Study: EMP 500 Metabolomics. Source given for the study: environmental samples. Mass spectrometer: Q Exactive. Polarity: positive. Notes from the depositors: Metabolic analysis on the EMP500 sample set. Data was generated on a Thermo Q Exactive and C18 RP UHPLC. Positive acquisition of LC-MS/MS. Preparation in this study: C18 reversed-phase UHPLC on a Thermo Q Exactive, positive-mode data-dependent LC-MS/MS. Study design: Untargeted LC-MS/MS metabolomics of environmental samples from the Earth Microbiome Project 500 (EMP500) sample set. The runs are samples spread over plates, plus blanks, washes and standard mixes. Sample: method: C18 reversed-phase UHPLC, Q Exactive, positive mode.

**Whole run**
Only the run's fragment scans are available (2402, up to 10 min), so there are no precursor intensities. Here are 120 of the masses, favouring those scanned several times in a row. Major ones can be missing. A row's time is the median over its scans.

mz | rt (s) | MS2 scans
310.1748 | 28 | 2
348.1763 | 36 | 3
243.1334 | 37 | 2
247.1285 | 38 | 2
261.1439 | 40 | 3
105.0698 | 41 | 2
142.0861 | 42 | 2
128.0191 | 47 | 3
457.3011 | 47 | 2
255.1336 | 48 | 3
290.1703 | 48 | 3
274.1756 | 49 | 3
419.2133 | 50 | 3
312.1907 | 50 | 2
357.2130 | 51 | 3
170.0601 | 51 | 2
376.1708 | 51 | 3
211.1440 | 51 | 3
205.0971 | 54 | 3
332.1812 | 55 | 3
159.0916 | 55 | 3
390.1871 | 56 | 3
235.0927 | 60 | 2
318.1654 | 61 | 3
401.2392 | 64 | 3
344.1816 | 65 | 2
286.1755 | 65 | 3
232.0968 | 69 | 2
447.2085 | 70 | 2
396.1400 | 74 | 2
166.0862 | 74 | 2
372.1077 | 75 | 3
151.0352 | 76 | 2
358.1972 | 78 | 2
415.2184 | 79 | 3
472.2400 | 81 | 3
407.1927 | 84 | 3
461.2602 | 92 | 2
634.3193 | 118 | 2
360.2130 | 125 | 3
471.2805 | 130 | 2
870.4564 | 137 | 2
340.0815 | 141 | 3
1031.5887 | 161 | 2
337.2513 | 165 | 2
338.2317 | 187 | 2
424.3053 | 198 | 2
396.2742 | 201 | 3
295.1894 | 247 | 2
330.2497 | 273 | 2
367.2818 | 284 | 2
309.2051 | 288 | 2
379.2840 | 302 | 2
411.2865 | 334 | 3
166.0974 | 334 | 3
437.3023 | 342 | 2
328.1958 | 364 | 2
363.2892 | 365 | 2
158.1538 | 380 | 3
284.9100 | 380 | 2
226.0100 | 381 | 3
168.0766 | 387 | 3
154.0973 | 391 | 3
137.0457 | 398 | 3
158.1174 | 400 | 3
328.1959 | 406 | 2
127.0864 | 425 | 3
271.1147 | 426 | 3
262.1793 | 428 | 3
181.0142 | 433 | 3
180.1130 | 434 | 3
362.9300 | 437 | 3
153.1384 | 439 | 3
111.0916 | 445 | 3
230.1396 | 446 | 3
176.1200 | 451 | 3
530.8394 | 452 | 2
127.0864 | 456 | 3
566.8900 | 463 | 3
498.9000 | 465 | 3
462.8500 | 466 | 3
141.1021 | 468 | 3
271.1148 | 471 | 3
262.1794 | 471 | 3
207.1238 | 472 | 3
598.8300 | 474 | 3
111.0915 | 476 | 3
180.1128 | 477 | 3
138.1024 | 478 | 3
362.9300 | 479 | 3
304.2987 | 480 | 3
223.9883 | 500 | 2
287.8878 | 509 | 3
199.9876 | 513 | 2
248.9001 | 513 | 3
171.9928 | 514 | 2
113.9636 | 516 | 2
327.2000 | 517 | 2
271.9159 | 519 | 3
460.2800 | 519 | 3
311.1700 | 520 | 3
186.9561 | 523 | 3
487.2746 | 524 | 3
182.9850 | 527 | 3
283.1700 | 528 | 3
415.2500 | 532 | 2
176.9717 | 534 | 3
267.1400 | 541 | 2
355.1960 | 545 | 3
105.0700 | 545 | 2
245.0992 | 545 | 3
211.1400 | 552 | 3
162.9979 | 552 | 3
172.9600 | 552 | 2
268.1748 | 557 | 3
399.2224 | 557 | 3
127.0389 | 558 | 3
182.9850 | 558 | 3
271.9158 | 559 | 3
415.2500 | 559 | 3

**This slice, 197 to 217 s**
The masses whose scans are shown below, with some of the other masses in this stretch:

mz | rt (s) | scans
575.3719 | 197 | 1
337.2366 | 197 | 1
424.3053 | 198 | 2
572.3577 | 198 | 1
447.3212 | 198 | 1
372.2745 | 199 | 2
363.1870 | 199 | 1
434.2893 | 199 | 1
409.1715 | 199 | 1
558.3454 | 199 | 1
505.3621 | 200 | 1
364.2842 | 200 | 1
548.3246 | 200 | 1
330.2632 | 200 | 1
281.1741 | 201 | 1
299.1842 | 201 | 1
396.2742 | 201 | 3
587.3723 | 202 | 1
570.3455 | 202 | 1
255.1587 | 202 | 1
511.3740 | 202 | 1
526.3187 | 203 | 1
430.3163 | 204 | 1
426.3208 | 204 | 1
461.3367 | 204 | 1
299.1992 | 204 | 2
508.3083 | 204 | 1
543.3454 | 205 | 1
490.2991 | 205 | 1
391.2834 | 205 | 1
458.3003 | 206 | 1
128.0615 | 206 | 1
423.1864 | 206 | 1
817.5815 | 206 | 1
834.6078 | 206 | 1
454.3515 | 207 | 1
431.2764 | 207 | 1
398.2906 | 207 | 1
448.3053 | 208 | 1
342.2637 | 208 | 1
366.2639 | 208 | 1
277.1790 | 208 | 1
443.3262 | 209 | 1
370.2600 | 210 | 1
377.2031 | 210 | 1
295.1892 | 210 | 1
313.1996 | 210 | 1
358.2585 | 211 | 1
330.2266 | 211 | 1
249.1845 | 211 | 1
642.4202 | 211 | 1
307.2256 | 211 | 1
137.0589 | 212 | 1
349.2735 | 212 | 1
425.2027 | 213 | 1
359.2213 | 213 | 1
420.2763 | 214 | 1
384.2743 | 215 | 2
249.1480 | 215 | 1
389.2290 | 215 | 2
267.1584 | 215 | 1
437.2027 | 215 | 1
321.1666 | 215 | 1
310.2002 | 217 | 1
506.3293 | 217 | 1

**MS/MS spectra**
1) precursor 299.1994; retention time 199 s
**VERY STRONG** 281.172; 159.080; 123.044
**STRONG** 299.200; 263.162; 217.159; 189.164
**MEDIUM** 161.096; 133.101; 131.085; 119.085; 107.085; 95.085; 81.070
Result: The ion is C20H27O2+. (p = 0.99).
Assigned peaks:
  81.070 C6H9+
  95.085 C7H11+
  107.085 C8H11+ (loss of C12H16O2)
  119.085 C9H11+ (loss of C11H16O2)
  123.044 C7H7O2+ (loss of C13H20)
  131.085 C10H11+ (loss of C10H16O2)
  133.101 C10H13+ (loss of C10H14O2)
  159.080 C11H11O+ (loss of C9H16O)
  161.096 C11H13O+ (loss of C9H14O)
  189.164 C14H21+ (loss of C6H6O2)
  217.159 C15H21O+ (loss of C5H6O)
  299.200 C20H27O2+ precursor
Structure candidates for C20H28O3 [M+H-H2O]+, most likely first:
  Cafestol, CC12CCc3occc3C1CCC13CC(CCC12)C(O)(CO)C3, p=0.08
  5,6-epoxyretinoate, CC(C=CC12OC1(C)CCCC2(C)C)=CC=CC(C)=CC(=O)O, p=0.04
  none of these, p=0.88

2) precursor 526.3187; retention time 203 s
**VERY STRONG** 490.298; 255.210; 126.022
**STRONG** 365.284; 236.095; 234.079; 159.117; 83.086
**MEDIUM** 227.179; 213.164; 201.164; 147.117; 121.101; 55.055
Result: The ion is C28H48NO6S+. (p = 0.99).
Assigned peaks:
  55.055 C4H7+
  83.086 C6H11+
  121.101 C9H13+
  126.022 C2H8NO3S+
  147.117 C11H15+
  159.117 C12H15+
  201.164 C15H21+
  213.164 C16H21+
  227.179 C17H23+
  234.079 C9H16NO4S+
  236.095 C9H18NO4S+
  255.210 C19H27+
  365.284 C26H37O+
  490.298 C28H44NO4S+ (loss of 2 H2O)

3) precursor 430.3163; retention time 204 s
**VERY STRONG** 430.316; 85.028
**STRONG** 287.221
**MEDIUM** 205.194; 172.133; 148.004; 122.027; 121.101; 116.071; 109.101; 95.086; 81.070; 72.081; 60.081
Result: Level 3: CAR 16:1;O2 | C23H43NO6 | [M+H]+.
Assigned peaks:
  60.081 C3H10N+
  72.081 C4H10N+
  81.070 C6H9+
  85.028 C4H5O2+
  95.086 C7H11+
  109.101 C8H13+
  116.071 C5H10NO2+
  121.101 C9H13+
  172.133 C9H18NO2+
  205.194 C15H25+
  287.221 C16H31O4+ (loss of C7H13NO2)
  430.316 C23H44NO6+ precursor

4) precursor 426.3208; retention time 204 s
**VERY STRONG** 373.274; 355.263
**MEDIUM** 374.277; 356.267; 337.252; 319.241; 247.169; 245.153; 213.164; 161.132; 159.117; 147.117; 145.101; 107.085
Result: C24H40O5, seen as [M+NH4]+. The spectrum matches cholic acid, CC(CCC(=O)O)C1CCC2C3C(O)CC4CC(O)CCC4(C)C3CC(O)C12C (MSI level 2).
Assigned peaks:
  107.085 C8H11+
  145.101 C11H13+
  147.117 C11H15+
  159.117 C12H15+
  161.132 C12H17+
  213.164 C16H21+
  337.252 C24H33O+
  355.263 C24H35O2+
  373.274 C24H37O3+ (loss of 2 H2O + NH3)

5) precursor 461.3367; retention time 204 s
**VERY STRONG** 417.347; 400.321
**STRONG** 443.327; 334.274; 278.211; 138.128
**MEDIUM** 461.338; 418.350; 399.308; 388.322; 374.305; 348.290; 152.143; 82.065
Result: Ion C27H45N2O4+, likely [M+H]+ of C27H44N2O4; structure open. (p = 0.82).
Assigned peaks:
  82.065 C5H8N+
  138.128 C9H16N+
  152.143 C10H18N+
  278.211 C17H28NO2+ (loss of C10H17NO2)
  334.274 C21H36NO2+ (loss of C6H9NO2)
  348.290 C22H38NO2+ (loss of C5H7NO2)
  374.305 C24H40NO2+ (loss of C3H5NO2)
  388.322 C25H42NO2+ (loss of C2H3NO2)
  400.321 C26H42NO2+ (loss of CH3NO2)
  417.347 C26H45N2O2+ (loss of CO2)
  443.327 C27H43N2O3+ (loss of H2O)
  461.338 C27H45N2O4+ precursor

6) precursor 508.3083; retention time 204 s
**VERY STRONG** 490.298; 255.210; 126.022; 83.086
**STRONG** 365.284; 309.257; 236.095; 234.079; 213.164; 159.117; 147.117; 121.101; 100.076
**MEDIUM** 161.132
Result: Ion formula probably C28H46NO5S+. (p = 0.80).
Assigned peaks:
  83.086 C6H11+
  100.076 C5H10NO+
  121.101 C9H13+
  126.022 C2H8NO3S+
  147.117 C11H15+
  159.117 C12H15+
  161.132 C12H17+
  213.164 C16H21+
  234.079 C9H16NO4S+
  236.095 C9H18NO4S+
  255.210 C19H27+
  309.257 C23H33+ (loss of C5H13NO5S)
  365.284 C26H37O+
  490.298 C28H44NO4S+ (loss of H2O)

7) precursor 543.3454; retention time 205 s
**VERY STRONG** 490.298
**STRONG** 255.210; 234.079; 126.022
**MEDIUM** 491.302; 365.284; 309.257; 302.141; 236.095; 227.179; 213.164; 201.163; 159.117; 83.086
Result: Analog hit: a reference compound | CSCCC(NC(CO)C1(O)CCC2C3CCC4CC(O)CCC4(C)C3C(O)CC21C)C(=O)O | [M+NH4]+ | delta +26.0157 | +C2H2. Formula C28H47NO6S, [M+NH4]+. Treat the relationship as a lead only.
Assigned peaks:
  126.022 C2H8NO3S+
  159.117 C12H15+
  201.163 C15H21+
  213.164 C16H21+
  227.179 C17H23+
  234.079 C9H16NO4S+
  255.210 C19H27+
  302.141 C14H24NO4S+
  490.298 C28H44NO4S+ (loss of 2 H2O + NH3)

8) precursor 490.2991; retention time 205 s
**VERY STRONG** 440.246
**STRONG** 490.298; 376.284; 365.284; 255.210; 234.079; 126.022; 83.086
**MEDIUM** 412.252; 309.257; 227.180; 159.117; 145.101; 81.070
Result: Appears at about the same time as scan 7, and together they fit one molecule, C28H47NO6S, as [M+NH4]+ there and [M+H-2H2O]+ here. That would make the ion C28H44NO4S+.
Assigned peaks:
  81.070 C6H9+
  83.086 C6H11+
  126.022 C2H8NO3S+
  145.101 C11H13+
  159.117 C12H15+
  227.180 C17H23+
  234.079 C9H16NO4S+
  255.210 C19H27+
  309.257 C23H33+ (loss of C5H11NO4S)
  365.284 C26H37O+ (loss of C2H7NO3S)
  376.284 C23H38NO3+ (loss of C5H6OS)
  412.252 C22H38NO4S+ (loss of C6H6)
  490.298 C28H44NO4S+ precursor
Structure candidates for C28H47NO6S [M+H-2H2O]+, most likely first:
  CC(C=CC(C)C1CCC2C3C(O)CC4CC(O)CCC4(C)C3CCC12C)C(=O)NCCS(=O)(=O)O (in silico), p=0.14
  none of these, p=0.86

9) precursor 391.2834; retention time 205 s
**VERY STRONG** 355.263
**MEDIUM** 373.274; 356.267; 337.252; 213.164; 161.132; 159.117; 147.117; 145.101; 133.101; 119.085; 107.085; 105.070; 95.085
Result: Level 2: cholic acid | C24H40O5 | [M+H-H2O]+ | CC(CCC(=O)O)C1CCC2C3C(O)CC4CC(O)CCC4(C)C3CC(O)C12C The isomer 1,3,12-Trihydroxycholan-24-oic acid (CC(CCC(=O)O)C1CCC2C3CCC4CC(O)CC(O)C4(C)C3CC(O)C12C) fits about as well.
Assigned peaks:
  95.085 C7H11+
  105.070 C8H9+
  107.085 C8H11+
  119.085 C9H11+
  133.101 C10H13+
  145.101 C11H13+
  147.117 C11H15+
  159.117 C12H15+
  161.132 C12H17+
  213.164 C16H21+ (loss of C8H18O4)
  337.252 C24H33O+ (loss of 3 H2O)
  355.263 C24H35O2+ (loss of 2 H2O)

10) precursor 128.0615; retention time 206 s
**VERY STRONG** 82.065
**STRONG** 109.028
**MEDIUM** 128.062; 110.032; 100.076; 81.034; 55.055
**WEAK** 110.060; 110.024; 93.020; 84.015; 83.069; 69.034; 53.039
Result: Formula: undetermined. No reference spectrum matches.

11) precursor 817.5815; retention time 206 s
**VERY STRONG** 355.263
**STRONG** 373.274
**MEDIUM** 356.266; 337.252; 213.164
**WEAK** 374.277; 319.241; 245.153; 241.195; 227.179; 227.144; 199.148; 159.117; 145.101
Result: Comes out with scan 4, and together they fit one molecule, C24H40O5, as [M+NH4]+ there and [2M+H]+ here. The ion is then C48H81O10+.
Assigned peaks:
  213.164 C16H21+
  245.153 C16H21O2+
  319.241 C24H31+
  337.252 C24H33O+
  355.263 C24H35O2+
  373.274 C24H37O3+

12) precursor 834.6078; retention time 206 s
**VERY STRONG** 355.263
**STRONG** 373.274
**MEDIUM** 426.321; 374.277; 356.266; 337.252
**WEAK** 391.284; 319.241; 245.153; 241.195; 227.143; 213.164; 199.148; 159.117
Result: Appears at about the same time as scan 4, and together they fit one molecule, C24H40O5, as [M+NH4]+ there and [2M+NH4]+ here. So this ion is probably C48H84NO10+.
Assigned peaks:
  245.153 C16H21O2+
  337.252 C24H33O+
  355.263 C24H35O2+
  373.274 C24H37O3+
  426.321 C24H44NO5+

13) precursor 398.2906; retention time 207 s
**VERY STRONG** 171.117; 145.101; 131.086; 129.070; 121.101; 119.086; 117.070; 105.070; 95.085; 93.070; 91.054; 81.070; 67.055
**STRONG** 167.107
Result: Ion C22H40NO5+, likely [M+NH4]+ of C22H36O5; structure open. (p = 0.96).
Assigned peaks:
  67.055 C5H7+
  81.070 C6H9+
  91.054 C7H7+
  93.070 C7H9+
  95.085 C7H11+
  105.070 C8H9+
  117.070 C9H9+
  119.086 C9H11+
  121.101 C9H13+
  129.070 C10H9+
  131.086 C10H11+
  145.101 C11H13+
  167.107 C10H15O2+
  171.117 C13H15+

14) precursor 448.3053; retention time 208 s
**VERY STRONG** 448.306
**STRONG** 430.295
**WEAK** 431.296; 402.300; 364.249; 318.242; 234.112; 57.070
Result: The ion is C26H42NO5+. (p = 0.98).
Assigned peaks:
  402.300 C25H40NO3+ (loss of CH2O2)
  430.295 C26H40NO4+ (loss of H2O)
  448.306 C26H42NO5+ precursor

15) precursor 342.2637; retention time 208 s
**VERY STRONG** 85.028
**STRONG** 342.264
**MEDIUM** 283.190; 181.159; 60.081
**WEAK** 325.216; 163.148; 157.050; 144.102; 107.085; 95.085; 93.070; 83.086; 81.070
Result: acylcarnitine; CAR 12:1; C19H35NO4; [M+H]+.
Assigned peaks:
  60.081 C3H10N+
  85.028 C4H5O2+
  157.050 C7H9O4+ (loss of C12H27N)
  181.159 C12H21O+ (loss of C7H15NO3)
  283.190 C16H27O4+ (loss of C3H9N)
  342.264 C19H36NO4+ precursor

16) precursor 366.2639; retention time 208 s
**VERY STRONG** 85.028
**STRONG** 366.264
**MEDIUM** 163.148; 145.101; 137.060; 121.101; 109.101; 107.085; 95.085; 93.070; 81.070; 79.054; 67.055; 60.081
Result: The ion is C21H36NO4+. (p = 1.00).
Assigned peaks:
  60.081 C3H10N+
  67.055 C5H7+
  79.054 C6H7+
  81.070 C6H9+
  85.028 C4H5O2+
  93.070 C7H9+
  95.085 C7H11+
  107.085 C8H11+
  109.101 C8H13+
  121.101 C9H13+
  137.060 C8H9O2+
  145.101 C11H13+
  163.148 C12H19+
  366.264 C21H36NO4+ precursor

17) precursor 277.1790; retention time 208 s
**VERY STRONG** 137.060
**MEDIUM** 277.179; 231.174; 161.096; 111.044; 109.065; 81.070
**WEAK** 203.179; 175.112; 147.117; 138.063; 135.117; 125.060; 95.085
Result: The ion is C17H25O3+. (p = 1.00).
Assigned peaks:
  81.070 C6H9+ (loss of C11H16O3)
  109.065 C7H9O+ (loss of C10H16O2)
  111.044 C6H7O2+ (loss of C11H18O)
  137.060 C8H9O2+ (loss of C9H16O)
  147.117 C11H15+ (loss of C6H10O3)
  161.096 C11H13O+ (loss of C6H12O2)
  175.112 C12H15O+ (loss of C5H10O2)
  203.179 C15H23+ (loss of C2H2O3)
  231.174 C16H23O+ (loss of CH2O2)
  277.179 C17H25O3+ precursor

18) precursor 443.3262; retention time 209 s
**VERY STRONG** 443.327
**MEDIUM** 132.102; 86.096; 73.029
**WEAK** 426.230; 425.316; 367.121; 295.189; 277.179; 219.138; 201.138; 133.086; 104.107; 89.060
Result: Formula only (level 4): C27H42N2O3, [M+H]+.
Assigned peaks:
  73.029 C3H5O2+
  86.096 C5H12N+
  104.107 C5H14NO+
  132.102 C6H14NO2+
  201.138 C13H17N2+
  219.138 C14H19O2+
  277.179 C17H25O3+ (loss of C10H18N2)
  425.316 C27H41N2O2+ (loss of H2O)
  443.327 C27H43N2O3+ precursor

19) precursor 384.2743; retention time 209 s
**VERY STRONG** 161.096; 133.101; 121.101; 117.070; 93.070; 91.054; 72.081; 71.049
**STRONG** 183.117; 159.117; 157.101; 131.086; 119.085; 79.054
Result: The ion is C21H38NO5+. (p = 0.99).
Assigned peaks:
  71.049 C4H7O+
  79.054 C6H7+
  91.054 C7H7+
  93.070 C7H9+
  117.070 C9H9+
  119.085 C9H11+
  121.101 C9H13+
  131.086 C10H11+
  133.101 C10H13+
  157.101 C12H13+
  159.117 C12H15+
  161.096 C11H13O+
  183.117 C14H15+

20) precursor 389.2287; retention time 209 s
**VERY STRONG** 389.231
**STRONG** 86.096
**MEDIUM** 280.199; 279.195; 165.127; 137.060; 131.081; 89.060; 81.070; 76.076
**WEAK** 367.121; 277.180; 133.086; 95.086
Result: Small ions: 133.086 C6H13O3+, 131.081 C5H11N2O2+, 95.086 C7H11+, 89.060 C4H9O2+, 86.096 C5H12N+, 81.070 C6H9+, 76.076 C3H10NO+. Tentative formulas, best first: C18H33N2O7+ 0.12. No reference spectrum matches.

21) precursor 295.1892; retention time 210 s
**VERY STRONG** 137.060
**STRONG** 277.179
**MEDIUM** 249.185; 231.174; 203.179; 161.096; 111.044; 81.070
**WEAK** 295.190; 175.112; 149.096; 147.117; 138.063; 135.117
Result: The ion is C17H27O4+. (p = 0.99).
Assigned peaks:
  81.070 C6H9+
  111.044 C6H7O2+ (loss of C11H20O2)
  137.060 C8H9O2+ (loss of C9H18O2)
  147.117 C11H15+ (loss of C6H12O4)
  161.096 C11H13O+ (loss of C6H14O3)
  175.112 C12H15O+ (loss of C5H12O3)
  203.179 C15H23+ (loss of C2H4O4)
  231.174 C16H23O+ (loss of CH2O2 + H2O)
  249.185 C16H25O2+ (loss of CH2O2)
  277.179 C17H25O3+ (loss of H2O)
  295.190 C17H27O4+ precursor

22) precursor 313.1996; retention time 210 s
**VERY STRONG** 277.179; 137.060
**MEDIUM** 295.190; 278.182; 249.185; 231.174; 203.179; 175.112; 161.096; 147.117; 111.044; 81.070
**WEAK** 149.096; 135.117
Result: The ion is C17H29O5+. (p = 0.99).
Assigned peaks:
  81.070 C6H9+
  111.044 C6H7O2+
  135.117 C10H15+ (loss of C7H14O5)
  137.060 C8H9O2+ (loss of C9H20O3)
  147.117 C11H15+ (loss of C6H14O5)
  149.096 C10H13O+ (loss of C7H16O4)
  161.096 C11H13O+
  203.179 C15H23+ (loss of C2H6O5)
  231.174 C16H23O+
  249.185 C16H25O2+ (loss of CH2O2 + H2O)
  277.179 C17H25O3+ (loss of 2 H2O)
  295.190 C17H27O4+ (loss of H2O)

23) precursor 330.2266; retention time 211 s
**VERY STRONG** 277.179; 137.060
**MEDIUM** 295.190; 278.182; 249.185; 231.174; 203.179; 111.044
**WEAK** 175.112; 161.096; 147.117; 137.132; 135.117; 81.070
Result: Ion C17H32NO5+, likely [M+NH4]+ of C17H28O5; structure open. (p = 0.98).
Assigned peaks:
  111.044 C6H7O2+
  137.060 C8H9O2+
  203.179 C15H23+
  231.174 C16H23O+
  249.185 C16H25O2+
  277.179 C17H25O3+ (loss of 2 H2O + NH3)
  295.190 C17H27O4+ (loss of H2O + NH3)
Structure candidates for C17H28O5 [M+NH4]+, most likely first:
  11-(2-hydroxy-3,4-dimethyl-5-oxofuran-2-yl)undecanoic acid, CC1=C(C)C(O)(CCCCCCCCCCC(=O)O)OC1=O, p=0.41
  O=C(O)CCCCCCCCCCCCC1=CC(=O)OC1O (in silico), p=0.03
  none of these, p=0.56

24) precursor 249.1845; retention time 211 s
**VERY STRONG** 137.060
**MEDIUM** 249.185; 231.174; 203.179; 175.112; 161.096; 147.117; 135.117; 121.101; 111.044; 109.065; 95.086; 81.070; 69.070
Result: The ion is C16H25O2+. (p = 0.99).
Assigned peaks:
  69.070 C5H9+ (loss of C11H16O2)
  81.070 C6H9+ (loss of C10H16O2)
  95.086 C7H11+ (loss of C9H14O2)
  109.065 C7H9O+ (loss of C9H16O)
  111.044 C6H7O2+ (loss of C10H18)
  121.101 C9H13+ (loss of C7H12O2)
  135.117 C10H15+ (loss of C6H10O2)
  137.060 C8H9O2+ (loss of C8H16)
  147.117 C11H15+ (loss of C5H10O2)
  161.096 C11H13O+ (loss of C5H12O)
  175.112 C12H15O+ (loss of C4H10O)
  203.179 C15H23+ (loss of CH2O2)
  231.174 C16H23O+ (loss of H2O)
  249.185 C16H25O2+ precursor

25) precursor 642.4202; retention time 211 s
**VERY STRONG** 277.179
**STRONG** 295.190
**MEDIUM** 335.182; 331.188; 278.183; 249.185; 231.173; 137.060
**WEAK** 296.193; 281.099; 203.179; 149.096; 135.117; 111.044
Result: Comes out with scan 23, and together they fit one molecule, C17H28O5, as [M+NH4]+ there and [2M+NH4]+ here. So this ion is probably C34H60NO10+.
Assigned peaks:
  137.060 C8H9O2+
  231.173 C16H23O+
  249.185 C16H25O2+
  277.179 C17H25O3+
  295.190 C17H27O4+

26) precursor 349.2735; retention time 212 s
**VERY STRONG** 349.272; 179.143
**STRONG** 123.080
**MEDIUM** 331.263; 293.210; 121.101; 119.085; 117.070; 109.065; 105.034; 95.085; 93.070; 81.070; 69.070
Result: The ion is C22H37O3+. (p = 0.99).
Assigned peaks:
  69.070 C5H9+
  81.070 C6H9+
  93.070 C7H9+
  95.085 C7H11+
  105.034 C7H5O+
  109.065 C7H9O+
  117.070 C9H9+
  119.085 C9H11+
  121.101 C9H13+
  123.080 C8H11O+
  179.143 C12H19O+ (loss of C10H18O2)
  293.210 C18H29O3+ (loss of C4H8)
  331.263 C22H35O2+ (loss of H2O)
  349.272 C22H37O3+ precursor

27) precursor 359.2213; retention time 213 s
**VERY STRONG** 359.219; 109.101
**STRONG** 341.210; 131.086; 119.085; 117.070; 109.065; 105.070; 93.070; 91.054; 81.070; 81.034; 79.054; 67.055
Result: Ion C22H31O4+, likely [M+H]+ of C22H30O4; structure open. (p = 0.97).
Assigned peaks:
  67.055 C5H7+
  79.054 C6H7+
  81.034 C5H5O+
  81.070 C6H9+
  91.054 C7H7+
  93.070 C7H9+
  105.070 C8H9+
  109.065 C7H9O+
  109.101 C8H13+
  117.070 C9H9+
  119.085 C9H11+
  131.086 C10H11+
  341.210 C22H29O3+ (loss of H2O)
  359.219 C22H31O4+ precursor

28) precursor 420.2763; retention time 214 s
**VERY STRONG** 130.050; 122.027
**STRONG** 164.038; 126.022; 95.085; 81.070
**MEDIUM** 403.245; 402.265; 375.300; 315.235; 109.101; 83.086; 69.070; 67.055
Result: Ion C21H42NO5S+, likely [M+H]+ of C21H41NO5S; structure open. (p = 0.91).
Assigned peaks:
  67.055 C5H7+
  69.070 C5H9+
  81.070 C6H9+
  83.086 C6H11+
  95.085 C7H11+
  109.101 C8H13+
  122.027 C3H8NO2S+
  126.022 C2H8NO3S+
  130.050 C5H8NO3+
  164.038 C5H10NO3S+
  315.235 C18H35O2S+ (loss of C3H7NO3)
  402.265 C21H40NO4S+ (loss of H2O)

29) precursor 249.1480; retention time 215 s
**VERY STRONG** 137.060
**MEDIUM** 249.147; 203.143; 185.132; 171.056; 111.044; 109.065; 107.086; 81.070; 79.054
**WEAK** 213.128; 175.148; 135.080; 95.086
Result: The ion is C15H21O3+. (p = 1.00).
Assigned peaks:
  79.054 C6H7+ (loss of C9H14O3)
  81.070 C6H9+ (loss of C9H12O3)
  95.086 C7H11+ (loss of C8H10O3)
  107.086 C8H11+ (loss of C7H10O3)
  109.065 C7H9O+ (loss of C8H12O2)
  111.044 C6H7O2+ (loss of C9H14O)
  135.080 C9H11O+ (loss of C6H10O2)
  137.060 C8H9O2+ (loss of C7H12O)
  175.148 C13H19+ (loss of C2H2O3)
  185.132 C14H17+ (loss of CH2O2 + H2O)
  203.143 C14H19O+ (loss of CH2O2)
  213.128 C15H17O+ (loss of 2 H2O)
  249.147 C15H21O3+ precursor

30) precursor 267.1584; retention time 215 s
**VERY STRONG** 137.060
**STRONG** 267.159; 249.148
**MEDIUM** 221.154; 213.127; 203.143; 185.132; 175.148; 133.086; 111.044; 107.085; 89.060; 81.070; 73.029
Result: The ion is C15H23O4+. (p = 1.00).
Assigned peaks:
  73.029 C3H5O2+ (loss of C12H18O2)
  81.070 C6H9+ (loss of C9H14O4)
  107.085 C8H11+ (loss of C7H12O4)
  111.044 C6H7O2+ (loss of C9H16O2)
  137.060 C8H9O2+ (loss of C7H14O2)
  175.148 C13H19+ (loss of C2H4O4)
  185.132 C14H17+
  203.143 C14H19O+ (loss of CH2O2 + H2O)
  213.127 C15H17O+ (loss of 3 H2O)
  221.154 C14H21O2+ (loss of CH2O2)
  249.148 C15H21O3+ (loss of H2O)
  267.159 C15H23O4+ precursor

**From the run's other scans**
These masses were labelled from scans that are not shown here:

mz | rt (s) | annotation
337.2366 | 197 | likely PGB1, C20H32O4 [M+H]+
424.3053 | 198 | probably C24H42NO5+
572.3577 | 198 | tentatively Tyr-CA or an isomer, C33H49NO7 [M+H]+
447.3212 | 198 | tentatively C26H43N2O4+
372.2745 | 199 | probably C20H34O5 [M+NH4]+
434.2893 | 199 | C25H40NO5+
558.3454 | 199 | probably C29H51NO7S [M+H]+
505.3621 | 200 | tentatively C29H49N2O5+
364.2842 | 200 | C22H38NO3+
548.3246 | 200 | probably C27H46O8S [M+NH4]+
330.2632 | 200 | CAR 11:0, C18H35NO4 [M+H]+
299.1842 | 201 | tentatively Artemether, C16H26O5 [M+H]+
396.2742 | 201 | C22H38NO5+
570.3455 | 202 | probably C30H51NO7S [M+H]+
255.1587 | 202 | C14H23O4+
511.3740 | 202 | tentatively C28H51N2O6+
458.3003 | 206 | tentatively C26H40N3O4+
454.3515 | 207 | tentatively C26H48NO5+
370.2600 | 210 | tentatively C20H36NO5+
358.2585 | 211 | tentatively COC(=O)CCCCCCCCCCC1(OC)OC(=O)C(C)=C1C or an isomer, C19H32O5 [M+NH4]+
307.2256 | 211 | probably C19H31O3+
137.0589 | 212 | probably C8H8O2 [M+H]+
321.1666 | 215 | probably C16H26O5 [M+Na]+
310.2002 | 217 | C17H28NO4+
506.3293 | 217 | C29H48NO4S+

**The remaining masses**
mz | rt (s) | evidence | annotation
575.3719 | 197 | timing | probably [M+NH4]+ of the molecule that gives 558.3454 (C29H51NO7S)
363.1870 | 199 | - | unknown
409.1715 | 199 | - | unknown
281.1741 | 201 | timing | probably [M+H-H2O]+ of the molecule that gives 299.1842 (tentatively Artemether)
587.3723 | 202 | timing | probably [M+NH4]+ of the molecule that gives 570.3455 (C30H51NO7S)
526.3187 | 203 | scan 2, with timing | probably [M+H]+ of the molecule that gives 543.3454 (C28H47NO6S)
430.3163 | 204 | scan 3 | CAR 16:1;O2, C23H43NO6 [M+H]+
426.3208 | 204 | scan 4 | putatively cholic acid, C24H40O5 [M+NH4]+
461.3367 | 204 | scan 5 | probably C27H44N2O4 [M+H]+
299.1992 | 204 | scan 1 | C20H27O2+
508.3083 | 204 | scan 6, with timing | probably [M+H-H2O]+ of the molecule that gives 543.3454 (C28H47NO6S)
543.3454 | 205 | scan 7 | probably C28H47NO6S [M+NH4]+
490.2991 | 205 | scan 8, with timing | probably [M+H-2H2O]+ of the molecule that gives 543.3454 (C28H47NO6S)
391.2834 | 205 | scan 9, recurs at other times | putatively cholic acid or an isomer, C24H40O5 [M+H-H2O]+ (perhaps background, or a peak's tail)
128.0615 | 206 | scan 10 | unknown
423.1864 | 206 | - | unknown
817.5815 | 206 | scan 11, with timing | probably [2M+H]+ of the molecule that gives 426.3208 (putatively cholic acid)
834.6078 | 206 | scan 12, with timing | probably [2M+NH4]+ of the molecule that gives 426.3208 (putatively cholic acid)
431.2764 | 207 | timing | probably [M+Na]+ of the molecule that gives 426.3208 (putatively cholic acid)
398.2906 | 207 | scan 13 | probably C22H36O5 [M+NH4]+
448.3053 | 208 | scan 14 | C26H42NO5+
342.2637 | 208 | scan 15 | CAR 12:1, C19H35NO4 [M+H]+
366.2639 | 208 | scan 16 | C21H36NO4+
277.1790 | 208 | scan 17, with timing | probably [M+H-2H2O]+ of the molecule that gives 330.2266 (C17H28O5)
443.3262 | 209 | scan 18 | probably C27H42N2O3 [M+H]+
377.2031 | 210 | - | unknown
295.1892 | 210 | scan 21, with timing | probably [M+H-H2O]+ of the molecule that gives 330.2266 (C17H28O5)
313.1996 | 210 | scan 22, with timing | probably [M+H]+ of the molecule that gives 330.2266 (C17H28O5)
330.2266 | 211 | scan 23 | probably C17H28O5 [M+NH4]+
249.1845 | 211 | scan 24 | C16H25O2+
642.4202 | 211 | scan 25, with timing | probably [2M+NH4]+ of the molecule that gives 330.2266 (C17H28O5)
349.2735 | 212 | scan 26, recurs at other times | C22H37O3+ (perhaps background, or a peak's tail)
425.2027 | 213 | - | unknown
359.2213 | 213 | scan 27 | probably C22H30O4 [M+H]+
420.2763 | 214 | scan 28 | probably C21H41NO5S [M+H]+
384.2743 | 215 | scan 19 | C21H38NO5+
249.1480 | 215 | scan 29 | C15H21O3+
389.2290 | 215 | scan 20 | unknown
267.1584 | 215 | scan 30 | C15H23O4+
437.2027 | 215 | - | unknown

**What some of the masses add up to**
- At 199 s, 2 masses probably come from one molecule, C29H51NO7S: 558.3454 [M+H]+ and 575.3719 [M+NH4]+.
- At 201 s, 2 masses probably come from one molecule, tentatively Artemether (C16H26O5): 299.1842 [M+H]+ and 281.1741 [M+H-H2O]+.
- At 202 s, 2 masses probably come from one molecule, C30H51NO7S: 570.3455 [M+H]+ and 587.3723 [M+NH4]+.
- At 204 s, 4 masses probably come from one molecule, putatively cholic acid (C24H40O5): 426.3208 [M+NH4]+, 431.2764 [M+Na]+, 817.5815 [2M+H]+ and 834.6078 [2M+NH4]+.
- At 205 s, 4 masses probably come from one molecule, C28H47NO6S: 543.3454 [M+NH4]+, 526.3187 [M+H]+, 508.3083 [M+H-H2O]+ and 490.2991 [M+H-2H2O]+.
- At 211 s, 5 masses probably come from one molecule, C17H28O5: 330.2266 [M+NH4]+, 313.1996 [M+H]+, 295.1892 [M+H-H2O]+, 277.1790 [M+H-2H2O]+ and 642.4202 [2M+NH4]+.